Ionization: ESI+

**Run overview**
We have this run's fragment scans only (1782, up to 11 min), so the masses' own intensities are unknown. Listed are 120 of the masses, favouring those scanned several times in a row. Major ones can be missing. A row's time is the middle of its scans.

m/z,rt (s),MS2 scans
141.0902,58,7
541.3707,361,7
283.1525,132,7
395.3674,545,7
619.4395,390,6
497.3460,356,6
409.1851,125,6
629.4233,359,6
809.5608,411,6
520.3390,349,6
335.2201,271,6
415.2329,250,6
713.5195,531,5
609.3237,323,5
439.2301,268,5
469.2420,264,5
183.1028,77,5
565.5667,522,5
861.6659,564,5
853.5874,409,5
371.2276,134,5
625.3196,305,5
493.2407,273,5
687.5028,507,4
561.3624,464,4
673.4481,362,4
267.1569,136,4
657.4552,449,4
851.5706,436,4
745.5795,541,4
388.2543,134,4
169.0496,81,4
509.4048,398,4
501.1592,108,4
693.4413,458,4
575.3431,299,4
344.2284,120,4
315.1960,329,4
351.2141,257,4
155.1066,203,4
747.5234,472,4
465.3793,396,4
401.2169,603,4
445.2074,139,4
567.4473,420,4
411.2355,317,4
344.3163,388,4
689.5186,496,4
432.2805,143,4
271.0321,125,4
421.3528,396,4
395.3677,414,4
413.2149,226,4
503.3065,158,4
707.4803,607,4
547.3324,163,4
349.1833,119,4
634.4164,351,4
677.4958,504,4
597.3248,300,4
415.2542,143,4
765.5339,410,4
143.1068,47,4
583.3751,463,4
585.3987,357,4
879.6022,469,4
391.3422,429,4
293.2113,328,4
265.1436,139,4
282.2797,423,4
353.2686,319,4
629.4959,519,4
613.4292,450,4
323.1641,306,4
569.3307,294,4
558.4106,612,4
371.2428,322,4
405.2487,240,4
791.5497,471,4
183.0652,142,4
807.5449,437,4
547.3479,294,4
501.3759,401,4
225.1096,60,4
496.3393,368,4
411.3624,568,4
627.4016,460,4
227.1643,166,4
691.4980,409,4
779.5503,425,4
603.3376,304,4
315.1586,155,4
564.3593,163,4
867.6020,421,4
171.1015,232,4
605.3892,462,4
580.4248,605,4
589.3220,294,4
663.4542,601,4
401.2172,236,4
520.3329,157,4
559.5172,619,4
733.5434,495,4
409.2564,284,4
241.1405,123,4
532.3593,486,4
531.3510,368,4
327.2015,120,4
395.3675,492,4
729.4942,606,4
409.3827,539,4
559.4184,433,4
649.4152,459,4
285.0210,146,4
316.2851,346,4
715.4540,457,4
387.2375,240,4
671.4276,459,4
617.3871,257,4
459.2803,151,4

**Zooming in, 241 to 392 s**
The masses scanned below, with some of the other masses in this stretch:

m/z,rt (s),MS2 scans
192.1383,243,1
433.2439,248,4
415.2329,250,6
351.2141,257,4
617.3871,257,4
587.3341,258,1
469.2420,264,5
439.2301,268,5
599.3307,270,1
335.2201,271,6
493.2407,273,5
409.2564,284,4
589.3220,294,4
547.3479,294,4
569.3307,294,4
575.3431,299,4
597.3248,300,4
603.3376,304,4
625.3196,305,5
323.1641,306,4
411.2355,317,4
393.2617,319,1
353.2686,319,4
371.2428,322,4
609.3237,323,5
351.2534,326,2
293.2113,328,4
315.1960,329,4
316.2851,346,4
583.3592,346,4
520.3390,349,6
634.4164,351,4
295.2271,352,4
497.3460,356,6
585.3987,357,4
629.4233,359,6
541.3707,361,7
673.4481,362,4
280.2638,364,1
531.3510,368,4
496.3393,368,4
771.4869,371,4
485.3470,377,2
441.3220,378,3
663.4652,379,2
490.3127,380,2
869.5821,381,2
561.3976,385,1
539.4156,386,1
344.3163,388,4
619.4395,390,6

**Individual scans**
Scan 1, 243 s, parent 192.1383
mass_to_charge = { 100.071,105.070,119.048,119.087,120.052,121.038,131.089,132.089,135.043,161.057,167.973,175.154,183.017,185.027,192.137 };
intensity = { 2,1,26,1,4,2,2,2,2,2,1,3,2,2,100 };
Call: The ion is C12H18NO+. Confidence 0.99. Likely class: Benzene and substituted derivatives.
Peak assignments:
  192.137 C12H18NO+ precursor
  119.048 C8H7O+ (loss of C4H11N)
  105.070 C8H9+ (loss of C4H9NO)

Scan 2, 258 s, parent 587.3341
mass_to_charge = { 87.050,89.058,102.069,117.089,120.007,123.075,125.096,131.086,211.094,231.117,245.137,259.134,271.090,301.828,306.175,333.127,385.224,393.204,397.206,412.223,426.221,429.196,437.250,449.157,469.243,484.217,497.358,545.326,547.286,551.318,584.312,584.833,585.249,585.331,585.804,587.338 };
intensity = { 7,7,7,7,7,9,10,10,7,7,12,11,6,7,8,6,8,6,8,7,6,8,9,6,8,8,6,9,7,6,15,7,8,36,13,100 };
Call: Low-mass fragments fit 131.086 C10H11+, 125.096 C8H13O+.

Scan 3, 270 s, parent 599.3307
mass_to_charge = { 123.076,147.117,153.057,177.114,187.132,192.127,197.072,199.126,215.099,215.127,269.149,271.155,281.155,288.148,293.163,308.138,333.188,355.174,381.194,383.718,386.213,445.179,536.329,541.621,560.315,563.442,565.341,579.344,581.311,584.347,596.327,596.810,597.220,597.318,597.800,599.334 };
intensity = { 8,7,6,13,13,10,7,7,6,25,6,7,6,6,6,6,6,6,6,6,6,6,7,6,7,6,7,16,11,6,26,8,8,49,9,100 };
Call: Precursor loses H2S to 565.341. Low-mass fragments fit 147.117 C11H15+.

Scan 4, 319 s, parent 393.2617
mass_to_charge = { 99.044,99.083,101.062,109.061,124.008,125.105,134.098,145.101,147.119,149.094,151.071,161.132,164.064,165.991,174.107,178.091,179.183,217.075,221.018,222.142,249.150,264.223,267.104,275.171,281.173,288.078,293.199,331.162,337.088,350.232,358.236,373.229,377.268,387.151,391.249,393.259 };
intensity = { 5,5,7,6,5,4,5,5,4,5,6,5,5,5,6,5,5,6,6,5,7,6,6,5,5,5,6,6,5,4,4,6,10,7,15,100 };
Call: Low-mass fragments fit 161.132 C12H17+, 145.101 C11H13+, 99.044 C5H7O2+.

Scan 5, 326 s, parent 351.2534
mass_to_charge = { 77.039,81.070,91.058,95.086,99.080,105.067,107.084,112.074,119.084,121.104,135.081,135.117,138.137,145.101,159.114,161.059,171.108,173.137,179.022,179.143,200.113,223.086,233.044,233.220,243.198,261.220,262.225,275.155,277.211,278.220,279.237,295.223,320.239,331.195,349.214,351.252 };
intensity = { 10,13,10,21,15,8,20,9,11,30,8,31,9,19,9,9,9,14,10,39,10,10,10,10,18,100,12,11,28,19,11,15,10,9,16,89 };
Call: The ion is C21H35O4+. Confidence 0.98.
Peak assignments:
  351.252 C21H35O4+ precursor
  261.220 C18H29O+ (loss of C3H6O3)
  179.143 C12H19O+ (loss of C9H16O3)
  161.059 C10H9O2+
  145.101 C11H13+
  135.117 C10H15+
  135.081 C9H11O+
  99.080 C6H11O+
  95.086 C7H11+
  81.070 C6H9+
  77.039 C6H5+
Ranked candidates for C21H34O4 [M+H]+:
  Tetrahydrocorticosterone, CC12CC(O)C3C(CCC4CC(O)CCC43C)C1CCC2C(=O)CO (0.10)
  Pregnanetriolone, CC(O)C1(O)CCC2C3CCC4CC(O)CCC4(C)C3C(=O)CC21C (0.07)
  something else (0.83)

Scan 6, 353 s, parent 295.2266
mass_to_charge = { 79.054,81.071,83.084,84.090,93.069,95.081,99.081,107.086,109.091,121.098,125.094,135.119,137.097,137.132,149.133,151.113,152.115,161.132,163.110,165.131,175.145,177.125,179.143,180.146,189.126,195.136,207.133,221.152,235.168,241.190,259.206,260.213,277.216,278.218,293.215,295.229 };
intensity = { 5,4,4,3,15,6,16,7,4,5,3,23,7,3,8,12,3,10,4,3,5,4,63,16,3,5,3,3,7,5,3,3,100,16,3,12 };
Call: [M+H]+ of FA 18:3;O, C18H30O3; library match, given at the level the spectrum supports. The places of the oxygens and of any double bond are not determined.
Peak assignments:
  295.229 C18H31O3+ precursor
  277.216 C18H29O2+ (loss of H2O)
  259.206 C18H27O+ (loss of 2 H2O)
  235.168 C15H23O2+ (loss of C3H8O)
  179.143 C12H19O+ (loss of C6H12O2)
  161.132 C12H17+ (loss of C6H14O3)
  149.133 C11H17+ (loss of C7H14O3)
  107.086 C8H11+ (loss of C10H20O3)
  99.081 C6H11O+ (loss of C12H20O2)
  93.069 C7H9+

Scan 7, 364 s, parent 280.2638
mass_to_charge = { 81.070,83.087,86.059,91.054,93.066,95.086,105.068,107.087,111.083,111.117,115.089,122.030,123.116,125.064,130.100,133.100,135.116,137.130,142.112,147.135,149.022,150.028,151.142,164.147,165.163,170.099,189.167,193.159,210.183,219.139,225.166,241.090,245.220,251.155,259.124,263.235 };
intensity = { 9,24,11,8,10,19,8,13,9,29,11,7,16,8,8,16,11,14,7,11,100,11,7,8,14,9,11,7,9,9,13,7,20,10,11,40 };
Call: Tentative composition C18H34NO+. Some main peaks are unassigned, so the spectrum may be mixed.

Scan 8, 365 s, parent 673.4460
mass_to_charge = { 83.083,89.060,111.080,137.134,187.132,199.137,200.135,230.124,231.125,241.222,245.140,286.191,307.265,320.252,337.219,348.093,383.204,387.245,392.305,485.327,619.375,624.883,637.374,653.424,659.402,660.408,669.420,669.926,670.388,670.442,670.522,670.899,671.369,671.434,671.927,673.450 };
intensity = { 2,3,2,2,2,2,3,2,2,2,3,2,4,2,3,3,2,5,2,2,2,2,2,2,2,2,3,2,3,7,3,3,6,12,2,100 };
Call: Low-mass fragments fit 111.080 C7H11O+, 89.060 C4H9O2+.

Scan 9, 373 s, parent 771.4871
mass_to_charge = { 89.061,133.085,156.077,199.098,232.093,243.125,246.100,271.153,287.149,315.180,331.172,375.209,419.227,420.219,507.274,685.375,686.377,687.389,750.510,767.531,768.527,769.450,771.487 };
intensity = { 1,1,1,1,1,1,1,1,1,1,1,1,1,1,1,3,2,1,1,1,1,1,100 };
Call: Tentative composition C41H71O13+. A better scan would help confirm this.

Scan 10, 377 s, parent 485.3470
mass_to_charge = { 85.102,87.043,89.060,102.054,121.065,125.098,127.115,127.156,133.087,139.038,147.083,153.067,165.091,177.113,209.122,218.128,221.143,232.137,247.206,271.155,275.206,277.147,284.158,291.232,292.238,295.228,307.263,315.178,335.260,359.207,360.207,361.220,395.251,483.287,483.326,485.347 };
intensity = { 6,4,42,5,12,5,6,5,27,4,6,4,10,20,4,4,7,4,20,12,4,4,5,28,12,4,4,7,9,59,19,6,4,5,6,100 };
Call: Ion C27H49O7+, likely [M+H]+ of C27H48O7; structure open. Confidence 0.91. Likely class: Benzene and substituted derivatives.
Peak assignments:
  485.347 C27H49O7+ precursor
  307.263 C20H35O2+ (loss of C7H14O5)
  291.232 C19H31O2+ (loss of C8H18O5)
  247.206 C17H27O+
  165.091 C10H13O2+
  139.038 C7H7O3+
  121.065 C8H9O+
  85.102 C6H13+
Ranked candidates for C27H48O7 [M+H]+:
  CCCCCCC(C)(C)c1ccc(OCCOCCOCCOCCOCCOCCO)cc1 (0.26)
  CCCCCCCCCc1ccc(OCCOCCOCCOCCOCCOCCO)cc1 (0.05)
  something else (0.69)

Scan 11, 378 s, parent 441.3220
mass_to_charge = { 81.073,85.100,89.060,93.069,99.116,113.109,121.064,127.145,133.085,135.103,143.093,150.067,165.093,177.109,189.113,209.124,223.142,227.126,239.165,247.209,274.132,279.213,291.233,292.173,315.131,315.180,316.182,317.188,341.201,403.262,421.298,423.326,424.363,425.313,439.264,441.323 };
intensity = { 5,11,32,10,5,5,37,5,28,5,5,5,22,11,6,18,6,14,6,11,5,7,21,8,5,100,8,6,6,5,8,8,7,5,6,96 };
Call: Tentative composition C25H45O6+. A better scan would help confirm this.

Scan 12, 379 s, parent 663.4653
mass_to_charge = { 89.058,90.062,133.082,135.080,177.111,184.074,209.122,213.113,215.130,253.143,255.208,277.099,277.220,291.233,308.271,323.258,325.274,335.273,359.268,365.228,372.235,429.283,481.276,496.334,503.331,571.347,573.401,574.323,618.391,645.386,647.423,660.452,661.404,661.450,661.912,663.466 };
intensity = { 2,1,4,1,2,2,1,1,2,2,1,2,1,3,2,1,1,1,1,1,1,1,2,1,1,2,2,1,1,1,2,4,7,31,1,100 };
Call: The ion is C33H68NaO11+. This ion alone may not settle the call.

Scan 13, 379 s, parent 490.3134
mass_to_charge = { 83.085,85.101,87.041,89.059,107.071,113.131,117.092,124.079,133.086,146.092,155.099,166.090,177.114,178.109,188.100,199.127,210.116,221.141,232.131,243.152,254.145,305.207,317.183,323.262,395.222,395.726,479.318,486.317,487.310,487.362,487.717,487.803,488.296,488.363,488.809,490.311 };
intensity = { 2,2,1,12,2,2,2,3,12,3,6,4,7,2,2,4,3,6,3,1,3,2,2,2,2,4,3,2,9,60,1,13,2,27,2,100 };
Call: Low-mass fragments fit 133.086 C6H13O3+, 89.059 C4H9O2+.

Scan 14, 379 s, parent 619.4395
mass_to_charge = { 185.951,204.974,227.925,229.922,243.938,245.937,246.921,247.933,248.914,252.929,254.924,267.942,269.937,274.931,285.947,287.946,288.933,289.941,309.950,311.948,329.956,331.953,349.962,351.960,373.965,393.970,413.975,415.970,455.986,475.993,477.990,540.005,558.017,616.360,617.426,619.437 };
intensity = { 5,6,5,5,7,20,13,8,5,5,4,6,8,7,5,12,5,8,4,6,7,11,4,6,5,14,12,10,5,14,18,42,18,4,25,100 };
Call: Tentative composition C31H64NaO10+. This ion alone may not settle the call. Some main peaks are unassigned, so the spectrum may be mixed.

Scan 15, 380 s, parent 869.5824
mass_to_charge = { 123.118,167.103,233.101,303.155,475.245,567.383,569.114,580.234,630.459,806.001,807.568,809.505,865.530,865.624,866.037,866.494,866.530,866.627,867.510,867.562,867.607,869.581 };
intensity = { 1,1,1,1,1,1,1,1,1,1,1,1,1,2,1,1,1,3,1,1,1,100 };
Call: Tentative composition C42H86NaO16+. This ion alone may not settle the call.

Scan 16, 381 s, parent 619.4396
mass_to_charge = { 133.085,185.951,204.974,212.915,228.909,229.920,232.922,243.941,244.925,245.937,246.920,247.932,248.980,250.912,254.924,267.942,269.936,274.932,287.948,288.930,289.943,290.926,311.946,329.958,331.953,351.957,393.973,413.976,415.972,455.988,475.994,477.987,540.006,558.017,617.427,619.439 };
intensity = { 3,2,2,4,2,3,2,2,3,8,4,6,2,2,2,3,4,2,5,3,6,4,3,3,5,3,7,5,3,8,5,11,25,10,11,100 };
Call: Tentative composition C31H64NaO10+. This ion alone may not settle the call.

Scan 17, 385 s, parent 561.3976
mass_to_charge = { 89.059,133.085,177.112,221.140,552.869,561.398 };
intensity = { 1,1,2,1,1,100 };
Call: Likely Octaethylene glycol monododecyl ether, CCCCCCCCCCCCOCCOCCOCCOCCOCCOCCOCCOCCO or a close isomer (C28H58O9, [M+Na]+). Confidence 0.77. Likely class: Organooxygen compounds.
Peak assignments:
  561.398 C28H58NaO9+ precursor
  177.112 C8H17O4+
  133.085 C6H13O3+
  89.059 C4H9O2+

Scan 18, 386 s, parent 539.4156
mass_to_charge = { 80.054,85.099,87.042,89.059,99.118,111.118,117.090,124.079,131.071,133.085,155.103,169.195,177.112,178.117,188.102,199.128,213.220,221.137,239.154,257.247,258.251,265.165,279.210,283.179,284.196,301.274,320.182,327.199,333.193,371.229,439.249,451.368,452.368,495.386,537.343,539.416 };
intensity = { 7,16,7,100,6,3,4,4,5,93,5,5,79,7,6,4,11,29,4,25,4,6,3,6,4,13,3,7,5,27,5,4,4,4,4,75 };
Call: Comes out with scan 17, and together they fit one molecule, C28H58O9, as [M+Na]+ there and [M+H]+ here. The ion is then C28H59O9+.
Peak assignments:
  539.416 C28H59O9+ precursor
  301.274 C18H37O3+
  265.165 C12H25O6+
  257.247 C16H33O2+
  221.137 C10H21O5+
  177.112 C8H17O4+
  169.195 C12H25+
  133.085 C6H13O3+
  89.059 C4H9O2+
Ranked candidates for C28H58O9 [M+H]+:
  Octaethylene glycol monododecyl ether, CCCCCCCCCCCCOCCOCCOCCOCCOCCOCCOCCOCCO (0.50)
  something else (0.50)

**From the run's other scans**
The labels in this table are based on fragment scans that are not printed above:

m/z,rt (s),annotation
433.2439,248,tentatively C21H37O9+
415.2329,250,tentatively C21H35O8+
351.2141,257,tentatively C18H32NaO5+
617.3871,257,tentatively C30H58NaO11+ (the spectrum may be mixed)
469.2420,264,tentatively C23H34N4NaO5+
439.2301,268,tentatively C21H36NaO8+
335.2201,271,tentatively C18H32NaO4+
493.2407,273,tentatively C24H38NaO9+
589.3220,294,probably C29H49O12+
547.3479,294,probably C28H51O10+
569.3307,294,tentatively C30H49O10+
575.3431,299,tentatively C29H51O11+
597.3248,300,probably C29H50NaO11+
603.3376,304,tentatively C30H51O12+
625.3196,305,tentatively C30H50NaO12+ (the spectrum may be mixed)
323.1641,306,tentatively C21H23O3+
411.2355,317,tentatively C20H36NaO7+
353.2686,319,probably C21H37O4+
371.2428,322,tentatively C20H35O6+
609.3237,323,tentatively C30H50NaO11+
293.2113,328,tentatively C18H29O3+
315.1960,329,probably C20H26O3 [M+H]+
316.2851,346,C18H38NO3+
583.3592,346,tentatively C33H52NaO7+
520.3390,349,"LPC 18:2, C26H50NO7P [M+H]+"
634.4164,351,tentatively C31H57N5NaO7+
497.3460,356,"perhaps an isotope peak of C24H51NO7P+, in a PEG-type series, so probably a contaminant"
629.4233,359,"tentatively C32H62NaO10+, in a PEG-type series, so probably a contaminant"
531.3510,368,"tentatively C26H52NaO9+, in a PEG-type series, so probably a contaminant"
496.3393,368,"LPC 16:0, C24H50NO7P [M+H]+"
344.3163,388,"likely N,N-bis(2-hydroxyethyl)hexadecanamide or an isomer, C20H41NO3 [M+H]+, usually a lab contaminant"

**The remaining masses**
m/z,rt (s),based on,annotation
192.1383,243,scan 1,C12H18NO+
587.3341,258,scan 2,no label
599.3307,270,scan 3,no label
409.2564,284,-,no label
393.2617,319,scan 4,no label
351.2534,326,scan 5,C21H35O4+
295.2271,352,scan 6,"putatively FA 18:3;O, C18H30O3 [M+H]+"
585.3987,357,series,"probably an ethoxylated polymer, in a series 44.026 Da apart in neutral mass"
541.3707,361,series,"probably an ethoxylated polymer, in a series 44.026 Da apart in neutral mass"
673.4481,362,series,"probably an ethoxylated polymer, in a series 44.026 Da apart in neutral mass"
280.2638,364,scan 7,tentatively C18H34NO+ (the spectrum may be mixed)
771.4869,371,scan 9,"tentatively C41H71O13+, in a PEG-type series, so probably a contaminant"
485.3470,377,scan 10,probably C27H48O7 [M+H]+
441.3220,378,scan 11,tentatively C25H45O6+
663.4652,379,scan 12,probably C33H68NaO11+
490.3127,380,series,"probably an ethoxylated polymer, in a series 44.026 Da apart in neutral mass"
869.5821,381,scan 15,"tentatively C42H86NaO16+, in a PEG-type series, so probably a contaminant"
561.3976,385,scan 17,"likely Octaethylene glycol monododecyl ether or an isomer, C28H58O9 [M+Na]+, usually a lab contaminant"
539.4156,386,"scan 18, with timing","probably [M+H]+ of the molecule that gives 561.3976 (likely Octaethylene glycol monododecyl ether or an isomer), usually a lab contaminant"
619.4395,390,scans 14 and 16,tentatively C31H64NaO10+ (the spectrum may be mixed)

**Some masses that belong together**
- At 385 s, 2 masses probably come from one molecule, likely Octaethylene glycol monododecyl ether or an isomer (C28H58O9), usually a lab contaminant: 561.3976 [M+Na]+ and 539.4156 [M+H]+.